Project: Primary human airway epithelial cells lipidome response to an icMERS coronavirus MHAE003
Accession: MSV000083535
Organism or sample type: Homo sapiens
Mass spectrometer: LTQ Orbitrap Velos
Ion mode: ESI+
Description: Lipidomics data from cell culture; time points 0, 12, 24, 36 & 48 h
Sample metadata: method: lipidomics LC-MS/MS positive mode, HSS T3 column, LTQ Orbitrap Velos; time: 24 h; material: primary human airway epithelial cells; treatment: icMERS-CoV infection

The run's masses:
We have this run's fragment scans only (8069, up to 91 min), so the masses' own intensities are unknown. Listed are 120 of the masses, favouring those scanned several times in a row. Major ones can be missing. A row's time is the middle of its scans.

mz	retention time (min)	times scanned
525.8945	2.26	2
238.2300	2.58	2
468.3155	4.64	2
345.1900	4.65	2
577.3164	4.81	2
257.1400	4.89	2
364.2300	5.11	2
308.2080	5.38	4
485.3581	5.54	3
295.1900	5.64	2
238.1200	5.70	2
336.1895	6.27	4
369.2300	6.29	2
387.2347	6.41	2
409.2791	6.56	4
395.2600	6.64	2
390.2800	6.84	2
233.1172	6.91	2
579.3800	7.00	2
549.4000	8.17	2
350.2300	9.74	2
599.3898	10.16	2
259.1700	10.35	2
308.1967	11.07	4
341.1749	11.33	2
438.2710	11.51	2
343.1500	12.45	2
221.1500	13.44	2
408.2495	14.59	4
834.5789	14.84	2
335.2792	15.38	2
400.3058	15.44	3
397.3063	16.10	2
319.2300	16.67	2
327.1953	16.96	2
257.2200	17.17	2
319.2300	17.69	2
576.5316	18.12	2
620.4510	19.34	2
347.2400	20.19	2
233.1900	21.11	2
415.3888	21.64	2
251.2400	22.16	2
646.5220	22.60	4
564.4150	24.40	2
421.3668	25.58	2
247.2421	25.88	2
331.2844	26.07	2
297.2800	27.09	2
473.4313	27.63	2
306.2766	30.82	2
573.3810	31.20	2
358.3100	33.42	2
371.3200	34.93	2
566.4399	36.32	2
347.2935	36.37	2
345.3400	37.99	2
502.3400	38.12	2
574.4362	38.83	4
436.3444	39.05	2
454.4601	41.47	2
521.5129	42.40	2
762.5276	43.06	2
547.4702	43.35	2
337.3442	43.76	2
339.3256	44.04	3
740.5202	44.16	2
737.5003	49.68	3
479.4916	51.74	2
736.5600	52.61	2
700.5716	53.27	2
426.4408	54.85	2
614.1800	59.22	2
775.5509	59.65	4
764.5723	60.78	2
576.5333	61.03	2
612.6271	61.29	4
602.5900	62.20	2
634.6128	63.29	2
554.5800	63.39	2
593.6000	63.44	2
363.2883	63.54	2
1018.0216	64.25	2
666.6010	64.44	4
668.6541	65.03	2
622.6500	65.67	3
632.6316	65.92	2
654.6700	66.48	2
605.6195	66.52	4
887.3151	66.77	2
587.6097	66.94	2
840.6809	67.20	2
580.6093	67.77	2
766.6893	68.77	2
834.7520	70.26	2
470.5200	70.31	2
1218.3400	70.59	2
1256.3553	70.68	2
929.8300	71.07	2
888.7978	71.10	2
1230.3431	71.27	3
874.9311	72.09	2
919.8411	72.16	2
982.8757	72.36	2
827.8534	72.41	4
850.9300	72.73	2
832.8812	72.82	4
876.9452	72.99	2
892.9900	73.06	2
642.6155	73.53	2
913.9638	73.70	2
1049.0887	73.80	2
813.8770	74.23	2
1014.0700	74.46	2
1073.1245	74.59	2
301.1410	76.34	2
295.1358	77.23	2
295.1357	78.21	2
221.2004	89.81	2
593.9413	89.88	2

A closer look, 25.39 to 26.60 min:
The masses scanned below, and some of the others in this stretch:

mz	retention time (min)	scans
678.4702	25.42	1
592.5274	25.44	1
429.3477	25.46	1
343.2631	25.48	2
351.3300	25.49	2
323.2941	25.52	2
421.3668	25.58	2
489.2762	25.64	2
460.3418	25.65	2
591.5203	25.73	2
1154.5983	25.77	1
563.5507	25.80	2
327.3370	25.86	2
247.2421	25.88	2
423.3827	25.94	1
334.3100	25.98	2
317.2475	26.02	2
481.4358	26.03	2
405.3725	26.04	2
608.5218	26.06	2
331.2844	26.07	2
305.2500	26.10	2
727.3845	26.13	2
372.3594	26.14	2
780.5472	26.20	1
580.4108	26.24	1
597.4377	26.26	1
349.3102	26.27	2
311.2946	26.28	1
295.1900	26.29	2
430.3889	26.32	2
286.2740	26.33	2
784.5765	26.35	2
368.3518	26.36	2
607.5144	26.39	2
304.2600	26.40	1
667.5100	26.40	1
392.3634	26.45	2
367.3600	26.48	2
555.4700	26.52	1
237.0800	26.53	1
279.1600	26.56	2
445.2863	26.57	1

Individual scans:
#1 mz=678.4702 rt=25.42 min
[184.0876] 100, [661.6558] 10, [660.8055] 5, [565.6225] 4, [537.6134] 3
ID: Tentative formulas, best first: C35H69NO9P+ 0.12. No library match.

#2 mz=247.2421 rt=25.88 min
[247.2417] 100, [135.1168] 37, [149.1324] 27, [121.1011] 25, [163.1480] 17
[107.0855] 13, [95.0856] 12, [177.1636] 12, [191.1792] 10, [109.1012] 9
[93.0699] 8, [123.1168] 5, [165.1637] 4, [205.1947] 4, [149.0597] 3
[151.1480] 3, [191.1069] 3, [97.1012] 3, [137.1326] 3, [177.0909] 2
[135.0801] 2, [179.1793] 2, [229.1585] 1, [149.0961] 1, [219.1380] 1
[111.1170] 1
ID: Composition C18H31+; not identified further.
Annotated peaks:
- m/z 247.2417 C18H31+ precursor
- m/z 205.1947 C15H25+ (loss of C3H6)
- m/z 191.1792 C14H23+ (loss of C4H8)
- m/z 179.1793 C13H23+ (loss of C5H8)
- m/z 177.1636 C13H21+ (loss of C5H10)
- m/z 165.1637 C12H21+ (loss of C6H10)
- m/z 163.1480 C12H19+ (loss of C6H12)
- m/z 151.1480 C11H19+ (loss of C7H12)
- m/z 149.1324 C11H17+ (loss of C7H14)
- m/z 137.1326 C10H17+
- m/z 135.1168 C10H15+
- m/z 123.1168 C9H15+
- m/z 121.1011 C9H13+
- m/z 109.1012 C8H13+
- m/z 107.0855 C8H11+
- m/z 97.1012 C7H13+
- m/z 95.0856 C7H11+
- m/z 93.0699 C7H9+

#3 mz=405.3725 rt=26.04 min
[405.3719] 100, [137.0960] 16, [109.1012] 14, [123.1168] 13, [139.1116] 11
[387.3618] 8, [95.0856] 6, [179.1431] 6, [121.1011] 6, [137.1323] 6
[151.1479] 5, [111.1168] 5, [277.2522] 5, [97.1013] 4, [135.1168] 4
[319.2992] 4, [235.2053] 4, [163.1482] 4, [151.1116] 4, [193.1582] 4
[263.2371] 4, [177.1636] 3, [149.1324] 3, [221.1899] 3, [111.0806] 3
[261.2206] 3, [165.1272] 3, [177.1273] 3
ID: Best ion formula, uncertain: C27H49O2+.
Annotated peaks:
- m/z 405.3719 C27H49O2+ precursor
- m/z 387.3618 C27H47O+ (loss of H2O)
- m/z 319.2992 C22H39O+ (loss of C5H10O)
- m/z 277.2522 C19H33O+
- m/z 263.2371 C18H31O+
- m/z 261.2206 C18H29O+
- m/z 235.2053 C16H27O+
- m/z 221.1899 C15H25O+
- m/z 193.1582 C13H21O+
- m/z 179.1431 C12H19O+
- m/z 177.1636 C13H21+
- m/z 177.1273 C12H17O+
- m/z 165.1272 C11H17O+
- m/z 163.1482 C12H19+
- m/z 151.1479 C11H19+
- m/z 151.1116 C10H15O+
- m/z 149.1324 C11H17+
- m/z 139.1116 C9H15O+
- m/z 137.1323 C10H17+
- m/z 137.0960 C9H13O+
- m/z 135.1168 C10H15+
- m/z 123.1168 C9H15+
- m/z 121.1011 C9H13+
- m/z 111.1168 C8H15+
- m/z 111.0806 C7H11O+
- m/z 109.1012 C8H13+
- m/z 97.1013 C7H13+
- m/z 95.0856 C7H11+

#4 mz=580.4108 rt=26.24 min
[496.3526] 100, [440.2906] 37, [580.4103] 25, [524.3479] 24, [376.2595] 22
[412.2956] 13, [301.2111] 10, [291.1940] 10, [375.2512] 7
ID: Best ion formula, uncertain: C35H54N3O4+.
Annotated peaks:
- m/z 580.4103 C35H54N3O4+ precursor
- m/z 524.3479 C31H46N3O4+ (loss of C4H8)
- m/z 496.3526 C30H46N3O3+ (loss of C5H8O)
- m/z 440.2906 C26H38N3O3+
- m/z 412.2956 C25H38N3O2+
- m/z 376.2595 C21H34N3O3+
- m/z 301.2111 C15H29N2O4+

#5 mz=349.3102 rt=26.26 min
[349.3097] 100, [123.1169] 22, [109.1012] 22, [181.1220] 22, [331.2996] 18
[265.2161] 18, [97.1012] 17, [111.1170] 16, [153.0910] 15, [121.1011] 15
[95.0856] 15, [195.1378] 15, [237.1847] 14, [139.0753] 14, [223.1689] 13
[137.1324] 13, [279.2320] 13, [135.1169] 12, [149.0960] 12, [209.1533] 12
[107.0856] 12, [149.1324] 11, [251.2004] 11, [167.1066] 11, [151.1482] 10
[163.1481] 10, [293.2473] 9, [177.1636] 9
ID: Composition C23H41O2+; not identified further.
Annotated peaks:
- m/z 349.3097 C23H41O2+ precursor
- m/z 331.2996 C23H39O+ (loss of H2O)
- m/z 293.2473 C19H33O2+ (loss of C4H8)
- m/z 279.2320 C18H31O2+ (loss of C5H10)
- m/z 265.2161 C17H29O2+ (loss of C6H12)
- m/z 251.2004 C16H27O2+ (loss of C7H14)
- m/z 237.1847 C15H25O2+
- m/z 223.1689 C14H23O2+
- m/z 209.1533 C13H21O2+
- m/z 195.1378 C12H19O2+
- m/z 181.1220 C11H17O2+
- m/z 177.1636 C13H21+
- m/z 167.1066 C10H15O2+
- m/z 163.1481 C12H19+
- m/z 153.0910 C9H13O2+
- m/z 151.1482 C11H19+
- m/z 149.1324 C11H17+
- m/z 149.0960 C10H13O+
- m/z 139.0753 C8H11O2+
- m/z 137.1324 C10H17+
- m/z 135.1169 C10H15+
- m/z 123.1169 C9H15+
- m/z 121.1011 C9H13+
- m/z 111.1170 C8H15+
- m/z 109.1012 C8H13+
- m/z 107.0856 C8H11+
- m/z 97.1012 C7H13+
- m/z 95.0856 C7H11+

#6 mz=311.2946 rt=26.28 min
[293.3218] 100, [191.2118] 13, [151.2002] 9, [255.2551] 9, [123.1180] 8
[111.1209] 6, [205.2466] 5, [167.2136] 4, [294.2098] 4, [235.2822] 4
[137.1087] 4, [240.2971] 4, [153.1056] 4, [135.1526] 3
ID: Best ion formula, uncertain: C20H39O2+. A better scan would help confirm this. Some main peaks are unassigned, so the spectrum may be mixed.

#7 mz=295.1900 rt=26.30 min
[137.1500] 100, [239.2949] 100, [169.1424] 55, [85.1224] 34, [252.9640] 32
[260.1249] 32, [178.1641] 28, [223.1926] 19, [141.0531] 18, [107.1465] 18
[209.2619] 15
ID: Best ion formula, uncertain: C17H27O4+. A better scan would help confirm this. Some main peaks are unassigned, so the spectrum may be mixed.

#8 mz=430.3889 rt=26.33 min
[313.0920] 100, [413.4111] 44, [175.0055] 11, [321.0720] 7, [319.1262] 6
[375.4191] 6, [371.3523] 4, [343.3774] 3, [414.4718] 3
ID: Best ion formula, uncertain: C25H52NO4+. A better scan would help confirm this. Some main peaks are unassigned, so the spectrum may be mixed.

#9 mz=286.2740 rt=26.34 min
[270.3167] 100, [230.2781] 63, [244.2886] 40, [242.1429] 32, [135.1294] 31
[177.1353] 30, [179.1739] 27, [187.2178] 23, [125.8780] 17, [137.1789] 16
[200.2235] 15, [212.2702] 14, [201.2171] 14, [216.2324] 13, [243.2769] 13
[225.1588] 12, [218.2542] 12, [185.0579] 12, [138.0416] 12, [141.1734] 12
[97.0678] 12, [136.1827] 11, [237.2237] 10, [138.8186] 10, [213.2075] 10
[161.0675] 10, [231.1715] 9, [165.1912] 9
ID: Best ion formula, uncertain: C17H36NO2+. Some main peaks are unassigned, so the spectrum may be mixed.

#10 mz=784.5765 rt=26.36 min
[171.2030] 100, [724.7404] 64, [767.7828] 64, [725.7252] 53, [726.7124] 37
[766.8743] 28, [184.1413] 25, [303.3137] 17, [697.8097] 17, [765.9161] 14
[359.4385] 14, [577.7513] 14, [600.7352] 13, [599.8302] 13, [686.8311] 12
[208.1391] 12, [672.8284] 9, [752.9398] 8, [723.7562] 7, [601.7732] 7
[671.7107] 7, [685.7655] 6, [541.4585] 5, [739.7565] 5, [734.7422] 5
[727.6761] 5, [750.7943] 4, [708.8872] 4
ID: Composition C40H82NO13+; not identified further. A better scan would help confirm this. Some main peaks are unassigned, so the spectrum may be mixed.

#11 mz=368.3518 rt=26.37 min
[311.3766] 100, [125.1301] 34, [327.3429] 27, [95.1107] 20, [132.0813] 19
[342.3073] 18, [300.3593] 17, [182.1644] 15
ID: Best ion formula, uncertain: C23H46NO2+. A better scan would help confirm this. Some main peaks are unassigned, so the spectrum may be mixed.

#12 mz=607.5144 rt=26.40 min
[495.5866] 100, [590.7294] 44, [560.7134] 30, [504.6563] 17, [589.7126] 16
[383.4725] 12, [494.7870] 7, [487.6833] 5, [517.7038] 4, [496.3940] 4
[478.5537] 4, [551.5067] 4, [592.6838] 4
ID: Likely inorganic or metal-containing ion.

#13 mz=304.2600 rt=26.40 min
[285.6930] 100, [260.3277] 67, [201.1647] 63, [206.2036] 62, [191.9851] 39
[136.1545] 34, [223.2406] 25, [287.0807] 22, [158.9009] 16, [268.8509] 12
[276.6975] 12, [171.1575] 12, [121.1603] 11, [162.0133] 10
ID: Composition C18H35NNaO+; not identified further. This ion alone may not settle the call.

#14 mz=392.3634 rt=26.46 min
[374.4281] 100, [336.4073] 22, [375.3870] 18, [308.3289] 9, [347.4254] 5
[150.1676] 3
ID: Best ion formula, uncertain: C24H46N3O+. A better scan would help confirm this. Some main peaks are unassigned, so the spectrum may be mixed.

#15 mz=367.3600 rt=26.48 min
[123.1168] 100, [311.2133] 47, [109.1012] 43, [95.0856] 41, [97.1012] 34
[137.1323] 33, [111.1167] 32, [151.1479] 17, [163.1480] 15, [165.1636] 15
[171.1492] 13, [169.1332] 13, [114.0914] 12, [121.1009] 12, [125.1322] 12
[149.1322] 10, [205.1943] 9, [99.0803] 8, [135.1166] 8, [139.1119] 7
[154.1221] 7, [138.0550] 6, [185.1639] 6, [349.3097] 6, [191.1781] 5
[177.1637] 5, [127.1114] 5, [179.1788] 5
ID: Low-mass fragments fit 165.1636 C12H21+, 163.1480 C12H19+, 151.1479 C11H19+, 149.1322 C11H17+, 137.1323 C10H17+, 135.1166 C10H15+, 125.1322 C9H17+, 123.1168 C9H15+, 121.1009 C9H13+, 111.1167 C8H15+, 109.1012 C8H13+, 97.1012 C7H13+, 95.0856 C7H11+. Formula: undetermined. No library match.

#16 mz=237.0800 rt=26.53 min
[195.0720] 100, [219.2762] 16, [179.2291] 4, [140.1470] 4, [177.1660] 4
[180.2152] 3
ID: Tentative formulas, best first: C10H13N4OS+ 0.10. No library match.

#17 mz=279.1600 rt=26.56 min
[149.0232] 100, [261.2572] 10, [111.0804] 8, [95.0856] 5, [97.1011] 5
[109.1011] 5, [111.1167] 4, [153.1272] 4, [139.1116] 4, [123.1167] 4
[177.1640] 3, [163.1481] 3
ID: C16H23O4+; most likely C16H22O4 as [M+H]+. No structure assigned. Likely class: Benzene and substituted derivatives.
Annotated peaks:
- m/z 153.1272 C10H17O+
- m/z 149.0232 C8H5O3+
- m/z 111.1167 C8H15+
- m/z 111.0804 C7H11O+
- m/z 109.1011 C8H13+
- m/z 97.1011 C7H13+
- m/z 95.0856 C7H11+

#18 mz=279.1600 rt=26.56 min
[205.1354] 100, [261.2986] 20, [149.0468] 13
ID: Best ion formula, uncertain: C16H23O4+. A better scan would help confirm this. Some main peaks are unassigned, so the spectrum may be mixed.

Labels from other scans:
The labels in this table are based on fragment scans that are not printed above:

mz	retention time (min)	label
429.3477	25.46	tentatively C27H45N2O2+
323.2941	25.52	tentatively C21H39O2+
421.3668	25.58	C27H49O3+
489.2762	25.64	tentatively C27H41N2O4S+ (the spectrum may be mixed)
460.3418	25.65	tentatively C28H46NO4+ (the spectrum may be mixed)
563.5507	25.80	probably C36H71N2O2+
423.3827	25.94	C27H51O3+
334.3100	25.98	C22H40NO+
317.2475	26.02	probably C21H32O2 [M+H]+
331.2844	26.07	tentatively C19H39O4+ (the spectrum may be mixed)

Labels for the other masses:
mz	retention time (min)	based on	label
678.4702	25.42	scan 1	not assigned
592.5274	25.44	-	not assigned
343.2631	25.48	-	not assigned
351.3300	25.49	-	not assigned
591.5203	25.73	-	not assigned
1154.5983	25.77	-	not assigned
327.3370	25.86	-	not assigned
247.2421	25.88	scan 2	C18H31+
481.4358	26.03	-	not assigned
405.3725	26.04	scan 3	tentatively C27H49O2+
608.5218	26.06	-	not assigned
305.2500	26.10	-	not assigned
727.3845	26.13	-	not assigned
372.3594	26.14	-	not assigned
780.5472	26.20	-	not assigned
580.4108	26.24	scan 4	tentatively C35H54N3O4+
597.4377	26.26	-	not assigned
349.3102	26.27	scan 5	C23H41O2+
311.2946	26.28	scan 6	tentatively C20H39O2+ (the spectrum may be mixed)
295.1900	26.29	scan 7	tentatively C17H27O4+ (the spectrum may be mixed)
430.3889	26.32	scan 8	tentatively C25H52NO4+ (the spectrum may be mixed)
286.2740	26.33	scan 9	tentatively C17H36NO2+ (the spectrum may be mixed)
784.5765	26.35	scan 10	probably C40H82NO13+ (the spectrum may be mixed)
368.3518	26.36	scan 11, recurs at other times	tentatively C23H46NO2+ (the spectrum may be mixed) (perhaps background, or a peak's tail)
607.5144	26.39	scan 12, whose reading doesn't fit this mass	not assigned
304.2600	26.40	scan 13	probably C18H35NNaO+
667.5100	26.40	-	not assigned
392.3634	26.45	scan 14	tentatively C24H46N3O+ (the spectrum may be mixed)
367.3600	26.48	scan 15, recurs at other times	not assigned (perhaps background, or a peak's tail)
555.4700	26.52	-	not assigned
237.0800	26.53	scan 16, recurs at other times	not assigned (perhaps background, or a peak's tail)
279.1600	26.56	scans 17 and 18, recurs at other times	probably C16H22O4 [M+H]+ (perhaps background, or a peak's tail)
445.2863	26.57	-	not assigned